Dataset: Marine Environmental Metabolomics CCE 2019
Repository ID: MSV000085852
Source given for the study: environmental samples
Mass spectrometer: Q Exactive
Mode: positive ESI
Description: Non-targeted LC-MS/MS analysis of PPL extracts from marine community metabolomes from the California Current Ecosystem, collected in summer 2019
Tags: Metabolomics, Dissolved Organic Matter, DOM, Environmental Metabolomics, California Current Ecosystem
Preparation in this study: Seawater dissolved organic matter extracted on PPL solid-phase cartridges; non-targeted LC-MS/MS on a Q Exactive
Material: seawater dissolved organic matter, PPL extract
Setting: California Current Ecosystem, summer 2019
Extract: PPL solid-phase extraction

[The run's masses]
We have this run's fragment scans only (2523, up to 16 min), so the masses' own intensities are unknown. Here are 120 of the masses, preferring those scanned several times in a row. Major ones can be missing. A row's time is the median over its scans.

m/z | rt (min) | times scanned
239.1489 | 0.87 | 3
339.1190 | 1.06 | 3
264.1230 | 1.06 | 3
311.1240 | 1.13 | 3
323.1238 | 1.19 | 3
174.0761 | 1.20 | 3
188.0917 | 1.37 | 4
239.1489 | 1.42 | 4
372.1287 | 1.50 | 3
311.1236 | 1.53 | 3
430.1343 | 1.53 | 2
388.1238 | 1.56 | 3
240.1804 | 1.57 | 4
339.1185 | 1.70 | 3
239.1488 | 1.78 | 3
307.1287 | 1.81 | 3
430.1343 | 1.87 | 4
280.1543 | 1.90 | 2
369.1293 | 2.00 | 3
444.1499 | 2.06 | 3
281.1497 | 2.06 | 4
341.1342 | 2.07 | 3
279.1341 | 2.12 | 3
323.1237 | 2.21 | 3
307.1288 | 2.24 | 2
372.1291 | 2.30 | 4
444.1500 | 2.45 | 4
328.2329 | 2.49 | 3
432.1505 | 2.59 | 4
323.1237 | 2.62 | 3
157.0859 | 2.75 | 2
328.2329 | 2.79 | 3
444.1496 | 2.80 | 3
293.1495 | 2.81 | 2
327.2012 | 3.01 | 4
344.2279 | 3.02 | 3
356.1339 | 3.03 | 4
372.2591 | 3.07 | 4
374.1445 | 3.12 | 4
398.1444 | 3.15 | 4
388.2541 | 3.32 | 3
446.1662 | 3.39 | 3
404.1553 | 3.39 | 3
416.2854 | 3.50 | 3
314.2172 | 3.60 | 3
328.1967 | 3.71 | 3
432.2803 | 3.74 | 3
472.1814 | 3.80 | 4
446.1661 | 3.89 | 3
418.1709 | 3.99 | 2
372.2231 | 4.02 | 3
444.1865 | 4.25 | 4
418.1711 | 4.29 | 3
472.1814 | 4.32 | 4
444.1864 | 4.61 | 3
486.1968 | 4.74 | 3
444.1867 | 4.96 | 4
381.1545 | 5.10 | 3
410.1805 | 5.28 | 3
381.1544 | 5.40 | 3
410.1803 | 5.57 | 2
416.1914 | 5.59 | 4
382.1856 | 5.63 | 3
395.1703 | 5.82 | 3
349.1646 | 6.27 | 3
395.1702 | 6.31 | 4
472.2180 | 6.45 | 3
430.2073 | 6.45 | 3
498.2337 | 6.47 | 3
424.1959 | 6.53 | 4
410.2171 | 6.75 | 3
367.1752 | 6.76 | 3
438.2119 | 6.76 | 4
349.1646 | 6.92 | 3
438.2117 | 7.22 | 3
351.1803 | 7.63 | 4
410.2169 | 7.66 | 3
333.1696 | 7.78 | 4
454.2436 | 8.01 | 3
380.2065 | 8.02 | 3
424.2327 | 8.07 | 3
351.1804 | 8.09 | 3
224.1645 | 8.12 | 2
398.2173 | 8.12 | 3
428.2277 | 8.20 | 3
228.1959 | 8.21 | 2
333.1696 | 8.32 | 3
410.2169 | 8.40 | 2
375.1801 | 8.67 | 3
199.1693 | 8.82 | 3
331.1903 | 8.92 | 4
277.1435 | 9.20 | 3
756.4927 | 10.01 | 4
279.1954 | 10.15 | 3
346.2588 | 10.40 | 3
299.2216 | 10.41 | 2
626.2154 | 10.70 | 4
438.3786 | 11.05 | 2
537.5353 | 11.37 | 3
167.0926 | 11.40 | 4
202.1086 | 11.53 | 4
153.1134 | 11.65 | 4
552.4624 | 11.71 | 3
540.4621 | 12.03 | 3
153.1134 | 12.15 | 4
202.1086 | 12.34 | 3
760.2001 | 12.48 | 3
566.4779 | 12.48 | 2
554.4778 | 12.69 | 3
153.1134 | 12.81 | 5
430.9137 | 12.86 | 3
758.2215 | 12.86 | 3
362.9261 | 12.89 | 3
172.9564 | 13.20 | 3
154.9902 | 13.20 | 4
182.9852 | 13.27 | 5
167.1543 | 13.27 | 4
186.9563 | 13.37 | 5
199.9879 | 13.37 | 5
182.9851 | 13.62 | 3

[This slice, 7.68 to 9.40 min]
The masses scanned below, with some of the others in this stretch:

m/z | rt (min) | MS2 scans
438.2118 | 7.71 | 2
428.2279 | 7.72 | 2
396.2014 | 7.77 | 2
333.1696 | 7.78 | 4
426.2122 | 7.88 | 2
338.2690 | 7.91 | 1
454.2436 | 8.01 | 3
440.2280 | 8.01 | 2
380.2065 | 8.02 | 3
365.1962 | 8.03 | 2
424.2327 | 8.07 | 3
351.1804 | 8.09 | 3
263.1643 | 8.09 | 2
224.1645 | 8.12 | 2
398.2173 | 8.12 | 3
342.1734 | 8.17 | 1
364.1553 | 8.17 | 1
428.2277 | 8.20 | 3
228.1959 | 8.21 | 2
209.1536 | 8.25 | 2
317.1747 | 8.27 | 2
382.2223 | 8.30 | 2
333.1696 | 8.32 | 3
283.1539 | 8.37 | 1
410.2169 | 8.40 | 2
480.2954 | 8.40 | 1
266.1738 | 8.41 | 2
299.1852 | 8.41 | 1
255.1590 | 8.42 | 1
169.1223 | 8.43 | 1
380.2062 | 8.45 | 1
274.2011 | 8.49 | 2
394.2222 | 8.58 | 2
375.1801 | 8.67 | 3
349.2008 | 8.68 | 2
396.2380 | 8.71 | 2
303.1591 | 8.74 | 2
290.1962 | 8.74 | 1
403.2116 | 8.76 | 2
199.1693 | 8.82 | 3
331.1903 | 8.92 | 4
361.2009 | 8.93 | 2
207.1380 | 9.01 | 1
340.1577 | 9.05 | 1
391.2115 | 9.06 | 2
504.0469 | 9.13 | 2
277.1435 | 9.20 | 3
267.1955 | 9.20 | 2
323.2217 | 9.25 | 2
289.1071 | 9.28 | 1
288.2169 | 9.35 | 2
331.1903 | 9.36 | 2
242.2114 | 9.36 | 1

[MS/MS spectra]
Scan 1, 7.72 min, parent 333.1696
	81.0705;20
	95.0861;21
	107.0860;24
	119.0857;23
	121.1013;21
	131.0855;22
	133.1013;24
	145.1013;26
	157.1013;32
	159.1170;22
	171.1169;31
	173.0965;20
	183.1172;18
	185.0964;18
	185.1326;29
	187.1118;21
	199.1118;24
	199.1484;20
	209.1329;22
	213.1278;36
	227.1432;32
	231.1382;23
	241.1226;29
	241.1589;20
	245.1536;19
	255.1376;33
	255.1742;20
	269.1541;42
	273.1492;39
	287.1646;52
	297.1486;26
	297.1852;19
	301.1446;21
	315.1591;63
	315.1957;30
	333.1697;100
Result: Composition C19H25O5+; not identified further. Estimated probability 1.00.
Peaks: 81.0705 C6H9+; 95.0861 C7H11+; 107.0860 C8H11+; 119.0857 C9H11+; 121.1013 C9H13+; 131.0855 C10H11+; 133.1013 C10H13+; 145.1013 C11H13+; 157.1013 C12H13+; 159.1170 C12H15+; 171.1169 C13H15+; 173.0965 C12H13O+; 183.1172 C14H15+; 185.0964 C13H13O+; 185.1326 C14H17+; 187.1118 C13H15O+; 199.1118 C14H15O+; 199.1484 C15H19+; 209.1329 C16H17+; 213.1278 C15H17O+; 227.1432 C16H19O+; 231.1382 C15H19O2+; 241.1226 C16H17O2+ loss of C3H8O3; 241.1589 C17H21O+ loss of C2H4O4; 245.1536 C16H21O2+ loss of C3H4O3; 255.1742 C18H23O+ loss of CH2O4; 269.1541 C18H21O2+ loss of CH2O2 + H2O; 273.1492 C17H21O3+ loss of C2H4O2; 287.1646 C18H23O3+ loss of CH2O2; 297.1486 C19H21O3+ loss of 2 H2O; 301.1446 C18H21O4+ loss of CH4O; 333.1697 C19H25O5+ (precursor)

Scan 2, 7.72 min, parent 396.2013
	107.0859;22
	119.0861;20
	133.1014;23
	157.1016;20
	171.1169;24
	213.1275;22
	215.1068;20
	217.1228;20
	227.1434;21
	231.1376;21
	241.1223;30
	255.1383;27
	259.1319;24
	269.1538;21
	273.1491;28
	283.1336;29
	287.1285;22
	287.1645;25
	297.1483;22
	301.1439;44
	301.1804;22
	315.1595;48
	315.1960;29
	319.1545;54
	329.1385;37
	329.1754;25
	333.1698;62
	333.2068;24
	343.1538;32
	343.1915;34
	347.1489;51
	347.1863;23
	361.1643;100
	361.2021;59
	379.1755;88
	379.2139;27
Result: Ion C20H30NO7+, likely [M+NH4]+ of C20H26O7; structure open. Estimated probability 0.96.
Peaks: 107.0859 C8H11+; 119.0861 C9H11+; 133.1014 C10H13+; 157.1016 C12H13+; 171.1169 C13H15+; 213.1275 C15H17O+; 215.1068 C14H15O2+; 217.1228 C14H17O2+; 227.1434 C16H19O+; 255.1383 C17H19O2+; 269.1538 C18H21O2+; 273.1491 C17H21O3+; 283.1336 C18H19O3+; 287.1285 C17H19O4+; 287.1645 C18H23O3+; 301.1439 C18H21O4+; 301.1804 C19H25O3+ loss of CH5NO4; 315.1595 C19H23O4+; 319.1545 C18H23O5+ loss of C2H7NO2; 333.1698 C19H25O5+ loss of CH5NO2; 379.1755 C20H27O7+ loss of NH3

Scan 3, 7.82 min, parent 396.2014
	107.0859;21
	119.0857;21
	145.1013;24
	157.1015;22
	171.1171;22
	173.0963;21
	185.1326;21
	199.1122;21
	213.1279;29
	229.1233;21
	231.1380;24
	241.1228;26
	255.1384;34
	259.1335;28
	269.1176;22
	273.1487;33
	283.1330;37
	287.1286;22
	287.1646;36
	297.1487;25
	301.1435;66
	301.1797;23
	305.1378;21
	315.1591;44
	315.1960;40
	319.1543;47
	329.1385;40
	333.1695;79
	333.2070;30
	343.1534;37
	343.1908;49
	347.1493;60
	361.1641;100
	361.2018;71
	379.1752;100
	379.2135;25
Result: Ion C20H30NO7+, likely [M+NH4]+ of C20H26O7; structure open. Estimated probability 0.97.
Peaks: 107.0859 C8H11+; 119.0857 C9H11+; 145.1013 C11H13+; 157.1015 C12H13+; 171.1171 C13H15+; 173.0963 C12H13O+; 185.1326 C14H17+; 199.1122 C14H15O+; 213.1279 C15H17O+; 229.1233 C15H17O2+; 231.1380 C15H19O2+; 255.1384 C17H19O2+; 259.1335 C16H19O3+; 269.1176 C17H17O3+; 273.1487 C17H21O3+; 283.1330 C18H19O3+; 287.1286 C17H19O4+; 287.1646 C18H23O3+; 297.1487 C19H21O3+; 301.1435 C18H21O4+; 319.1543 C18H23O5+ loss of C2H7NO2; 329.1385 C19H21O5+; 347.1493 C19H23O6+

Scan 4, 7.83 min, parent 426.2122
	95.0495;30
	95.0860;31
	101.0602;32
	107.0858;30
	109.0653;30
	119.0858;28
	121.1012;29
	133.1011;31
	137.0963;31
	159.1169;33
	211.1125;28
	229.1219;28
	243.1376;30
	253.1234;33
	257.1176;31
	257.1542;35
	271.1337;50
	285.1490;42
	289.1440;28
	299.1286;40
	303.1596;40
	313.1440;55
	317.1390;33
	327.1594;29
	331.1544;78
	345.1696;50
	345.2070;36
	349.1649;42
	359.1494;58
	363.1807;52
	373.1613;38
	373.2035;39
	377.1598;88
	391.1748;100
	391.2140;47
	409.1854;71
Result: Ion C21H32NO8+, likely [M+NH4]+ of C21H28O8; structure open. Estimated probability 0.90.
Peaks: 95.0495 C6H7O+; 95.0860 C7H11+; 101.0602 C5H9O2+; 107.0858 C8H11+; 109.0653 C7H9O+; 119.0858 C9H11+; 121.1012 C9H13+; 133.1011 C10H13+; 137.0963 C9H13O+; 159.1169 C12H15+; 211.1125 C15H15O+; 257.1542 C17H21O2+; 285.1490 C18H21O3+; 289.1440 C17H21O4+; 299.1286 C18H19O4+; 303.1596 C18H23O4+; 313.1440 C19H21O4+; 317.1390 C18H21O5+; 327.1594 C20H23O4+; 331.1544 C19H23O5+; 349.1649 C19H25O6+ loss of C2H7NO2; 359.1494 C20H23O6+; 363.1807 C20H27O6+ loss of CH5NO2; 377.1598 C20H25O7+

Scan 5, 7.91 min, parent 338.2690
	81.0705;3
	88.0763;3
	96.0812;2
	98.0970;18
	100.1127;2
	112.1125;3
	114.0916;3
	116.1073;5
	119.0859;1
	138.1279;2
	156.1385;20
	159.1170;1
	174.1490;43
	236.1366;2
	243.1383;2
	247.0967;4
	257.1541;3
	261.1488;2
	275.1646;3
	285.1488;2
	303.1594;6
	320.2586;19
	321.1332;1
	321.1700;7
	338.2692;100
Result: Ion C20H36NO3+, likely [M+H]+ of C20H35NO3; structure open. Estimated probability 0.85.
Peaks: 81.0705 C6H9+; 88.0763 C4H10NO+; 98.0970 C6H12N+; 100.1127 C6H14N+; 112.1125 C7H14N+; 114.0916 C6H12NO+; 116.1073 C6H14NO+; 138.1279 C9H16N+; 156.1385 C9H18NO+; 174.1490 C9H20NO2+; 320.2586 C20H34NO2+ loss of H2O; 338.2692 C20H36NO3+ (precursor)

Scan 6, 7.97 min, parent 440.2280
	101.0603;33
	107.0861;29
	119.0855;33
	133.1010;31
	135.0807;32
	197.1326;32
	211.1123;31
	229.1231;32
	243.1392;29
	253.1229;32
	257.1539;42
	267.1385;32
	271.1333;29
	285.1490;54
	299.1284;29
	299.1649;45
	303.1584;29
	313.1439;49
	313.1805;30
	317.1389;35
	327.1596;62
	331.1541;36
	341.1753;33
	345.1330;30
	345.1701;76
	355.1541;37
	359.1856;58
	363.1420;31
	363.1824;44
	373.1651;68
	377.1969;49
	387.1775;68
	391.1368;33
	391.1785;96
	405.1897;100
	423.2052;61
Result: Composition C22H34NO8+; not identified further. Estimated probability 1.00.
Peaks: 101.0603 C5H9O2+; 107.0861 C8H11+; 119.0855 C9H11+; 133.1010 C10H13+; 135.0807 C9H11O+; 197.1326 C15H17+; 211.1123 C15H15O+; 229.1231 C15H17O2+; 243.1392 C16H19O2+; 257.1539 C17H21O2+; 299.1649 C19H23O3+; 313.1439 C19H21O4+; 313.1805 C20H25O3+; 327.1596 C20H23O4+; 341.1753 C21H25O4+; 345.1701 C20H25O5+; 359.1856 C21H27O5+; 363.1824 C20H27O6+ loss of C2H7NO2; 373.1651 C21H25O6+; 377.1969 C21H29O6+ loss of CH5NO2

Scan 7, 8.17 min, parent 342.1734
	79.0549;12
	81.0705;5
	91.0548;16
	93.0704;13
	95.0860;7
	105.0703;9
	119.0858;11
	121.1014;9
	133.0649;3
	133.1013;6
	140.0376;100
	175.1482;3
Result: Composition C17H28NO4S+; not identified further. Estimated probability 0.95.
Peaks: 79.0549 C6H7+; 81.0705 C6H9+; 91.0548 C7H7+; 93.0704 C7H9+; 95.0860 C7H11+; 105.0703 C8H9+; 119.0858 C9H11+; 121.1014 C9H13+; 133.1013 C10H13+; 140.0376 C3H10NO3S+

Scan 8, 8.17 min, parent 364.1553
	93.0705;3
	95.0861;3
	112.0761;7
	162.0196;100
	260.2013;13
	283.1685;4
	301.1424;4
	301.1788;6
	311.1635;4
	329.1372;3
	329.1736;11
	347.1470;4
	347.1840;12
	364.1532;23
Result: Composition C17H27NNaO4S+; not identified further. This ion alone may not settle the call. Estimated probability 0.93.
Peaks: 112.0761 C6H10NO+; 260.2013 C17H26NO+; 301.1788 C17H26NaO3+ loss of HNOS; 364.1532 C17H27NNaO4S+ (precursor)

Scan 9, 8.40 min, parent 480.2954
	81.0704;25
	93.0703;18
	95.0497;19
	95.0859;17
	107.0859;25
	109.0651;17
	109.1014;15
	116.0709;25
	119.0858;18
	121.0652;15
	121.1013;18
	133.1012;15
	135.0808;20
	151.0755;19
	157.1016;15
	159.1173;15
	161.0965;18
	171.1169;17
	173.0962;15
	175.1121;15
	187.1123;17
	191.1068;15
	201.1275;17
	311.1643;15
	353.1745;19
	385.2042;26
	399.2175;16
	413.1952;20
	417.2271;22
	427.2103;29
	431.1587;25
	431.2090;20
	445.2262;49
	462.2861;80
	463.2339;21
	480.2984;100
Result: Composition C26H42NO7+; not identified further. Estimated probability 0.94.
Peaks: 81.0704 C6H9+; 93.0703 C7H9+; 95.0497 C6H7O+; 95.0859 C7H11+; 107.0859 C8H11+; 109.0651 C7H9O+; 109.1014 C8H13+; 116.0709 C5H10NO2+; 119.0858 C9H11+; 121.0652 C8H9O+; 121.1013 C9H13+; 133.1012 C10H13+; 135.0808 C9H11O+; 151.0755 C9H11O2+; 157.1016 C12H13+; 159.1173 C12H15+; 161.0965 C11H13O+; 171.1169 C13H15+; 173.0962 C12H13O+; 175.1121 C12H15O+; 187.1123 C13H15O+; 191.1068 C12H15O2+; 201.1275 C14H17O+; 399.2175 C24H31O5+; 462.2861 C26H40NO6+ loss of H2O; 480.2984 C26H42NO7+ (precursor)

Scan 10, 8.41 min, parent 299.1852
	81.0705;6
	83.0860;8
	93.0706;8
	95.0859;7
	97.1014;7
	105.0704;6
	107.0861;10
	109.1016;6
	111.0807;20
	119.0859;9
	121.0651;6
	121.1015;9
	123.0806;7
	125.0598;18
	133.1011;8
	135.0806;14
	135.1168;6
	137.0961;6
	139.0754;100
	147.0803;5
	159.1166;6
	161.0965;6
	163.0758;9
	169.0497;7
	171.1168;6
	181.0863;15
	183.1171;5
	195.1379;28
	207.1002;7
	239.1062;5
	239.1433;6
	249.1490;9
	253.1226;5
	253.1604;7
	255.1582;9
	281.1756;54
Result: Composition C16H27O5+; not identified further. Estimated probability 0.93.
Peaks: 81.0705 C6H9+; 83.0860 C6H11+; 93.0706 C7H9+; 95.0859 C7H11+; 97.1014 C7H13+; 105.0704 C8H9+; 107.0861 C8H11+; 109.1016 C8H13+; 111.0807 C7H11O+; 119.0859 C9H11+; 121.0651 C8H9O+; 121.1015 C9H13+; 123.0806 C8H11O+; 125.0598 C7H9O2+; 133.1011 C10H13+; 135.0806 C9H11O+; 135.1168 C10H15+; 137.0961 C9H13O+; 139.0754 C8H11O2+; 147.0803 C10H11O+; 159.1166 C12H15+; 161.0965 C11H13O+; 163.0758 C10H11O2+; 169.0497 C8H9O4+; 171.1168 C13H15+; 181.0863 C10H13O3+; 183.1171 C14H15+; 195.1379 C12H19O2+; 249.1490 C15H21O3+; 281.1756 C16H25O4+ loss of H2O

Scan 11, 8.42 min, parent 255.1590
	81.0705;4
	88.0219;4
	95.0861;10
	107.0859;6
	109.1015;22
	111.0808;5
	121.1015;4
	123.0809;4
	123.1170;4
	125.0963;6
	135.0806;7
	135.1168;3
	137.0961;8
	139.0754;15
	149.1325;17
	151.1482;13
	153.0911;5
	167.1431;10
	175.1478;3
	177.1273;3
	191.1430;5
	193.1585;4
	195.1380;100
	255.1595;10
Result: Composition C14H23O4+; not identified further. Estimated probability 0.99.
Peaks: 95.0861 C7H11+; 107.0859 C8H11+; 109.1015 C8H13+; 111.0808 C7H11O+; 121.1015 C9H13+; 123.1170 C9H15+; 125.0963 C8H13O+; 135.0806 C9H11O+; 137.0961 C9H13O+; 139.0754 C8H11O2+; 149.1325 C11H17+; 151.1482 C11H19+; 153.0911 C9H13O2+; 167.1431 C11H19O+ loss of C3H4O3; 191.1430 C13H19O+ loss of CH2O2 + H2O; 195.1380 C12H19O2+ loss of C2H4O2; 255.1595 C14H23O4+ (precursor)

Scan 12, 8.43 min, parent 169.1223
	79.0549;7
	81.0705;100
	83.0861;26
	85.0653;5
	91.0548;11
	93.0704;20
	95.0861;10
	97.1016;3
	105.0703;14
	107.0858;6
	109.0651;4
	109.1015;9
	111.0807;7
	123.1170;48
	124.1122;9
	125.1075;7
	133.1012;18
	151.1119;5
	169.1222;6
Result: Composition C10H17O2+; not identified further. May be an in-source fragment. Estimated probability 1.00.
Peaks: 79.0549 C6H7+ loss of C4H10O2; 81.0705 C6H9+ loss of C4H8O2; 83.0861 C6H11+ loss of C4H6O2; 85.0653 C5H9O+ loss of C5H8O; 91.0548 C7H7+; 93.0704 C7H9+ loss of C3H8O2; 95.0861 C7H11+ loss of C3H6O2; 105.0703 C8H9+; 107.0858 C8H11+ loss of C2H6O2; 109.0651 C7H9O+ loss of C3H8O; 109.1015 C8H13+ loss of C2H4O2; 111.0807 C7H11O+ loss of C3H6O; 123.1170 C9H15+ loss of CH2O2; 133.1012 C10H13+ loss of 2 H2O; 151.1119 C10H15O+ loss of H2O; 169.1222 C10H17O2+ (precursor)

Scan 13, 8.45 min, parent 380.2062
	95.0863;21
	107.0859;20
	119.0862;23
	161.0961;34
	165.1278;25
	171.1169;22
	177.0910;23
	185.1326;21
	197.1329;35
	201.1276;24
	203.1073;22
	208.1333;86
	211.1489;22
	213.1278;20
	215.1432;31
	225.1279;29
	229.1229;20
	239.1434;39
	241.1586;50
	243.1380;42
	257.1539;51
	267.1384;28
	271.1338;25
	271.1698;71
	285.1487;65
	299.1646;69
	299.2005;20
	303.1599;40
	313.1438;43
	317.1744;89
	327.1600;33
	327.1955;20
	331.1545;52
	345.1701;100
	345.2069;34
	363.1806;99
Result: Composition C20H30NO6+; not identified further. Estimated probability 1.00.
Peaks: 95.0863 C7H11+; 107.0859 C8H11+; 119.0862 C9H11+; 161.0961 C11H13O+; 165.1278 C11H17O+; 171.1169 C13H15+; 177.0910 C11H13O2+; 185.1326 C14H17+; 197.1329 C15H17+; 201.1276 C14H17O+; 203.1073 C13H15O2+; 208.1333 C12H18NO2+; 211.1489 C16H19+; 213.1278 C15H17O+; 215.1432 C15H19O+; 229.1229 C15H17O2+; 239.1434 C17H19O+; 241.1586 C17H21O+; 243.1380 C16H19O2+; 257.1539 C17H21O2+; 267.1384 C18H19O2+; 271.1338 C17H19O3+; 271.1698 C18H23O2+; 285.1487 C18H21O3+; 299.1646 C19H23O3+; 303.1599 C18H23O4+ loss of C2H7NO2; 313.1438 C19H21O4+; 327.1600 C20H23O4+ loss of 2 H2O + NH3; 331.1545 C19H23O5+; 345.1701 C20H25O5+ loss of H2O + NH3; 363.1806 C20H27O6+ loss of NH3

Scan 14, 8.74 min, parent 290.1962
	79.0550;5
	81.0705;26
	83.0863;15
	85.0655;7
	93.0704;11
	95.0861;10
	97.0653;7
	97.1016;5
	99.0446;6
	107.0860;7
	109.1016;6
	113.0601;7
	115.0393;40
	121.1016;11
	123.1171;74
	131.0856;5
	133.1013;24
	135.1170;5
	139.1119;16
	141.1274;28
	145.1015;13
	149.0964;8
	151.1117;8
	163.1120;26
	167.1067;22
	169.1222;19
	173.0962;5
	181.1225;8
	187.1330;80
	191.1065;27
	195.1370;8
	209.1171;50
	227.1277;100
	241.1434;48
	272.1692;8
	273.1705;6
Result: Ion C14H28NO5+, likely [M+NH4]+ of C14H24O5; structure open. Estimated probability 0.83.
Candidates for C14H24O5 [M+NH4]+, with the chance of each: 0.06 10-[(E)-4-hydroxybut-2-enoxy]-10-oxodecanoic acid, O=C(O)CCCCCCCCC(=O)OCC=CCO; 0.04 dimethyl 4-oxododecanedioate, COC(=O)CCCCCCCC(=O)CCC(=O)OC; 0.03 2-oxotetradecanedioic acid, O=C(O)CCCCCCCCCCCC(=O)C(=O)O; 0.03 3-oxotetradecanedioic acid, O=C(O)CCCCCCCCCCC(=O)CC(=O)O; 0.84 something else
Peaks: 79.0550 C6H7+; 81.0705 C6H9+; 83.0863 C6H11+; 85.0655 C5H9O+; 93.0704 C7H9+; 95.0861 C7H11+; 97.0653 C6H9O+; 97.1016 C7H13+; 99.0446 C5H7O2+; 107.0860 C8H11+; 109.1016 C8H13+; 113.0601 C6H9O2+; 115.0393 C5H7O3+; 121.1016 C9H13+; 123.1171 C9H15+; 131.0856 C10H11+; 133.1013 C10H13+; 135.1170 C10H15+; 139.1119 C9H15O+; 141.1274 C9H17O+; 145.1015 C11H13+; 149.0964 C10H13O+; 151.1117 C10H15O+; 163.1120 C11H15O+; 169.1222 C10H17O2+; 173.0962 C12H13O+; 181.1225 C11H17O2+; 187.1330 C10H19O3+; 191.1065 C12H15O2+; 209.1171 C12H17O3+; 227.1277 C12H19O4+; 241.1434 C13H21O4+; 273.1705 C14H25O5+ loss of NH3

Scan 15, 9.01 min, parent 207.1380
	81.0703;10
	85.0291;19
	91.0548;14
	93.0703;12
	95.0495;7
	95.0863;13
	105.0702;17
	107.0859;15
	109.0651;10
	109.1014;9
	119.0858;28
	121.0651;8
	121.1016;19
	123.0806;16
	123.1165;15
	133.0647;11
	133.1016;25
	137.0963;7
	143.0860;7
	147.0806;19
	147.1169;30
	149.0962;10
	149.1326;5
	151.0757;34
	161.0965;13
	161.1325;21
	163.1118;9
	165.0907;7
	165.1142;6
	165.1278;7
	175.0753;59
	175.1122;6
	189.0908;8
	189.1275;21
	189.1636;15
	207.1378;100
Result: Composition C13H19O2+; not identified further. Estimated probability 1.00.
Peaks: 81.0703 C6H9+; 85.0291 C4H5O2+; 91.0548 C7H7+; 93.0703 C7H9+; 95.0495 C6H7O+; 95.0863 C7H11+; 105.0702 C8H9+; 107.0859 C8H11+; 109.0651 C7H9O+ loss of C6H10O; 109.1014 C8H13+ loss of C5H6O2; 119.0858 C9H11+ loss of C4H8O2; 121.0651 C8H9O+ loss of C5H10O; 121.1016 C9H13+ loss of C4H6O2; 123.0806 C8H11O+ loss of C5H8O; 123.1165 C9H15+ loss of C4H4O2; 133.0647 C9H9O+ loss of C4H10O; 133.1016 C10H13+ loss of C3H6O2; 137.0963 C9H13O+ loss of C4H6O; 143.0860 C11H11+; 147.0806 C10H11O+ loss of C3H8O; 147.1169 C11H15+ loss of C2H4O2; 149.0962 C10H13O+ loss of C3H6O; 149.1326 C11H17+ loss of C2H2O2; 151.0757 C9H11O2+ loss of C4H8; 161.0965 C11H13O+ loss of C2H6O; 161.1325 C12H17+ loss of CH2O2; 163.1118 C11H15O+ loss of C2H4O; 165.0907 C10H13O2+ loss of C3H6; 165.1278 C11H17O+ loss of C2H2O; 175.1122 C12H15O+ loss of CH4O; 189.1275 C13H17O+ loss of H2O; 207.1378 C13H19O2+ (precursor)

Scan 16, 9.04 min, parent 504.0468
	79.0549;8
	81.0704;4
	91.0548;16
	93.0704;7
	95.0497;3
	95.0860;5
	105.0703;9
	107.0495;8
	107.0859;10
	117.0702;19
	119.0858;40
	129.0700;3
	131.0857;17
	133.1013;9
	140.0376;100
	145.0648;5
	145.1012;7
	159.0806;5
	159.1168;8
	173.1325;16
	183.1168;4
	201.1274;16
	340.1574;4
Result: Fragments with one fitting formula: 159.0806 C11H11O+, 133.1013 C10H13+, 131.0857 C10H11+, 119.0858 C9H11+, 117.0702 C9H9+, 107.0859 C8H11+, 107.0495 C7H7O+, 105.0703 C8H9+, 95.0860 C7H11+, 93.0704 C7H9+, 91.0548 C7H7+, 79.0549 C6H7+.

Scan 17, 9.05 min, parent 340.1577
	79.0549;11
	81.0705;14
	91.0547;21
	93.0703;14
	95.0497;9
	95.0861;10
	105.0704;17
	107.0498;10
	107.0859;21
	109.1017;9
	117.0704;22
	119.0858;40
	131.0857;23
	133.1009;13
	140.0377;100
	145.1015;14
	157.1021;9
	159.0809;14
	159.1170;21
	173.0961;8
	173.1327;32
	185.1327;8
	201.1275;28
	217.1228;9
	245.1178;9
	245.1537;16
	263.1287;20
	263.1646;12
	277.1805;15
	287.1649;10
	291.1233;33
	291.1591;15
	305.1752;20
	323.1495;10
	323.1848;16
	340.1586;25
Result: Composition C17H26NO4S+; not identified further. Estimated probability 0.93.
Peaks: 79.0549 C6H7+; 81.0705 C6H9+; 91.0547 C7H7+; 93.0703 C7H9+; 95.0497 C6H7O+; 95.0861 C7H11+; 105.0704 C8H9+; 107.0498 C7H7O+; 107.0859 C8H11+; 109.1017 C8H13+; 117.0704 C9H9+; 119.0858 C9H11+; 131.0857 C10H11+; 133.1009 C10H13+; 140.0377 C3H10NO3S+; 145.1015 C11H13+; 157.1021 C12H13+; 159.0809 C11H11O+; 159.1170 C12H15+; 173.0961 C12H13O+; 173.1327 C13H17+; 185.1327 C14H17+; 201.1275 C14H17O+; 217.1228 C14H17O2+; 245.1178 C15H17O3+; 245.1537 C16H21O2+ loss of CH5NO2S; 263.1287 C15H19O4+ loss of C2H7NS; 263.1646 C16H23O3+ loss of CH3NOS; 277.1805 C17H25O3+ loss of HNOS; 291.1591 C17H23O4+ loss of H3NS; 340.1586 C17H26NO4S+ (precursor)

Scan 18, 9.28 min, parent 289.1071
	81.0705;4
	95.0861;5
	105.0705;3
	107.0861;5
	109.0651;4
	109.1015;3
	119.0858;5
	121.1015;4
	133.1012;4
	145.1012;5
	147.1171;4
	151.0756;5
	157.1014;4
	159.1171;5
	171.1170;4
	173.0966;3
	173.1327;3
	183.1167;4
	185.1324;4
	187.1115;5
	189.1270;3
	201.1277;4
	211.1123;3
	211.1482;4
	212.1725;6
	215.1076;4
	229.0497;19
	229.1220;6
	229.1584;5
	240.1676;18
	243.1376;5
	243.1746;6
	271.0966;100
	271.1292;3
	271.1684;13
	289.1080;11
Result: Composition C16H17O5+; not identified further. Estimated probability 0.99.
Peaks: 95.0861 C7H11+; 107.0861 C8H11+; 109.0651 C7H9O+; 119.0858 C9H11+; 133.1012 C10H13+; 145.1012 C11H13+; 151.0756 C9H11O2+; 159.1171 C12H15+; 171.1170 C13H15+; 183.1167 C14H15+; 187.1115 C13H15O+; 229.0497 C13H9O4+ loss of C3H8O; 271.0966 C16H15O4+ loss of H2O; 289.1080 C16H17O5+ (precursor)

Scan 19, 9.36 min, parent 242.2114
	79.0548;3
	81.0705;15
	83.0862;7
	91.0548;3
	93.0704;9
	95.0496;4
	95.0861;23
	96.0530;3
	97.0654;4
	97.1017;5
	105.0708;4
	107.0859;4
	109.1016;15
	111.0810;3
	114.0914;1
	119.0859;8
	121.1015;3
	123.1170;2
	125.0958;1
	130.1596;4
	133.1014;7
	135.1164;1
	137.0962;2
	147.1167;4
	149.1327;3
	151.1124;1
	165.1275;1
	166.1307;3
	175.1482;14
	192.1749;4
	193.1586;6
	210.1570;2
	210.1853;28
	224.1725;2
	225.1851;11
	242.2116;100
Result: Composition C14H28NO2+; not identified further. Estimated probability 1.00.
Peaks: 79.0548 C6H7+; 81.0705 C6H9+; 83.0862 C6H11+; 91.0548 C7H7+; 93.0704 C7H9+; 95.0496 C6H7O+; 95.0861 C7H11+; 97.0654 C6H9O+; 97.1017 C7H13+; 105.0708 C8H9+; 107.0859 C8H11+; 109.1016 C8H13+; 111.0810 C7H11O+; 114.0914 C6H12NO+; 119.0859 C9H11+; 121.1015 C9H13+; 123.1170 C9H15+; 125.0958 C8H13O+; 130.1596 C8H20N+; 133.1014 C10H13+; 147.1167 C11H15+; 149.1327 C11H17+; 165.1275 C11H17O+; 175.1482 C13H19+; 192.1749 C13H22N+; 193.1586 C13H21O+; 210.1853 C13H24NO+ loss of CH4O; 225.1851 C14H25O2+ loss of NH3; 242.2116 C14H28NO2+ (precursor)

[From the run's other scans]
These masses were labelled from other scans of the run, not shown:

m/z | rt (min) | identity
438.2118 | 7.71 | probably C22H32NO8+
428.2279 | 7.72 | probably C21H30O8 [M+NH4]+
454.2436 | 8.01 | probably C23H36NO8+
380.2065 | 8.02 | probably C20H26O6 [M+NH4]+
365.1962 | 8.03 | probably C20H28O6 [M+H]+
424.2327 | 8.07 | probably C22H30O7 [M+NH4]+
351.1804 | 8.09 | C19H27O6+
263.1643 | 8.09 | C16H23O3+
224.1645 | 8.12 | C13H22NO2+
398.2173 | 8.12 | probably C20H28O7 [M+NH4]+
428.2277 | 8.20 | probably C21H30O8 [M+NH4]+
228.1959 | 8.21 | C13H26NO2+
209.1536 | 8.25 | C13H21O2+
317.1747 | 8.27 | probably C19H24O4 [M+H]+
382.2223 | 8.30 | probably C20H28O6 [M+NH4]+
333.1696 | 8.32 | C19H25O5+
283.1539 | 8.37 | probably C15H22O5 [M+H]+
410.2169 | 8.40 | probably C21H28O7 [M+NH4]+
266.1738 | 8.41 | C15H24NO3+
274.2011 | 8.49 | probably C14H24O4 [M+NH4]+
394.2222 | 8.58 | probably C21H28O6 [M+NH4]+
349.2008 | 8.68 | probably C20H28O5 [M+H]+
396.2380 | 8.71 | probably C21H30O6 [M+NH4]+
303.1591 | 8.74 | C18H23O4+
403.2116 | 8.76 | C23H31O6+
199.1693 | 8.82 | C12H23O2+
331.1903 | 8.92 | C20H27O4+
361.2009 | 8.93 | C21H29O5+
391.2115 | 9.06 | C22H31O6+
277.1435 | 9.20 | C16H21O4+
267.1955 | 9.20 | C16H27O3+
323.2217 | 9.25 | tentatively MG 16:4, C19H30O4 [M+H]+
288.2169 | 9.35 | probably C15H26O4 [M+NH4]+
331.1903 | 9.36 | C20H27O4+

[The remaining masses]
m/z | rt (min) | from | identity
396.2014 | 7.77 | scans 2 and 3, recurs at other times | probably C20H26O7 [M+NH4]+ (perhaps background, or a peak's tail)
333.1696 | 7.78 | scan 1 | C19H25O5+
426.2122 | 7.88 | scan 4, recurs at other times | probably C21H28O8 [M+NH4]+ (perhaps background, or a peak's tail)
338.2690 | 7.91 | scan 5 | probably C20H35NO3 [M+H]+
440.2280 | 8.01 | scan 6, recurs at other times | C22H34NO8+ (perhaps background, or a peak's tail)
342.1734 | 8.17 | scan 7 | C17H28NO4S+
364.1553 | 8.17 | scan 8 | probably C17H27NNaO4S+
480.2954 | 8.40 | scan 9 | C26H42NO7+
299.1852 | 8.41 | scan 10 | C16H27O5+
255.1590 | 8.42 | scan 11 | C14H23O4+
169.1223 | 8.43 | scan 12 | C10H17O2+
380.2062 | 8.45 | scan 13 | C20H30NO6+
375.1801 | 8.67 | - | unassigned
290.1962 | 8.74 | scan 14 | probably C14H24O5 [M+NH4]+
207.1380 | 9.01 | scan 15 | C13H19O2+
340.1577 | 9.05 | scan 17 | C17H26NO4S+
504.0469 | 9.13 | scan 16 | unassigned
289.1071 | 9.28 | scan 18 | C16H17O5+
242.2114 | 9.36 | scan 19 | C14H28NO2+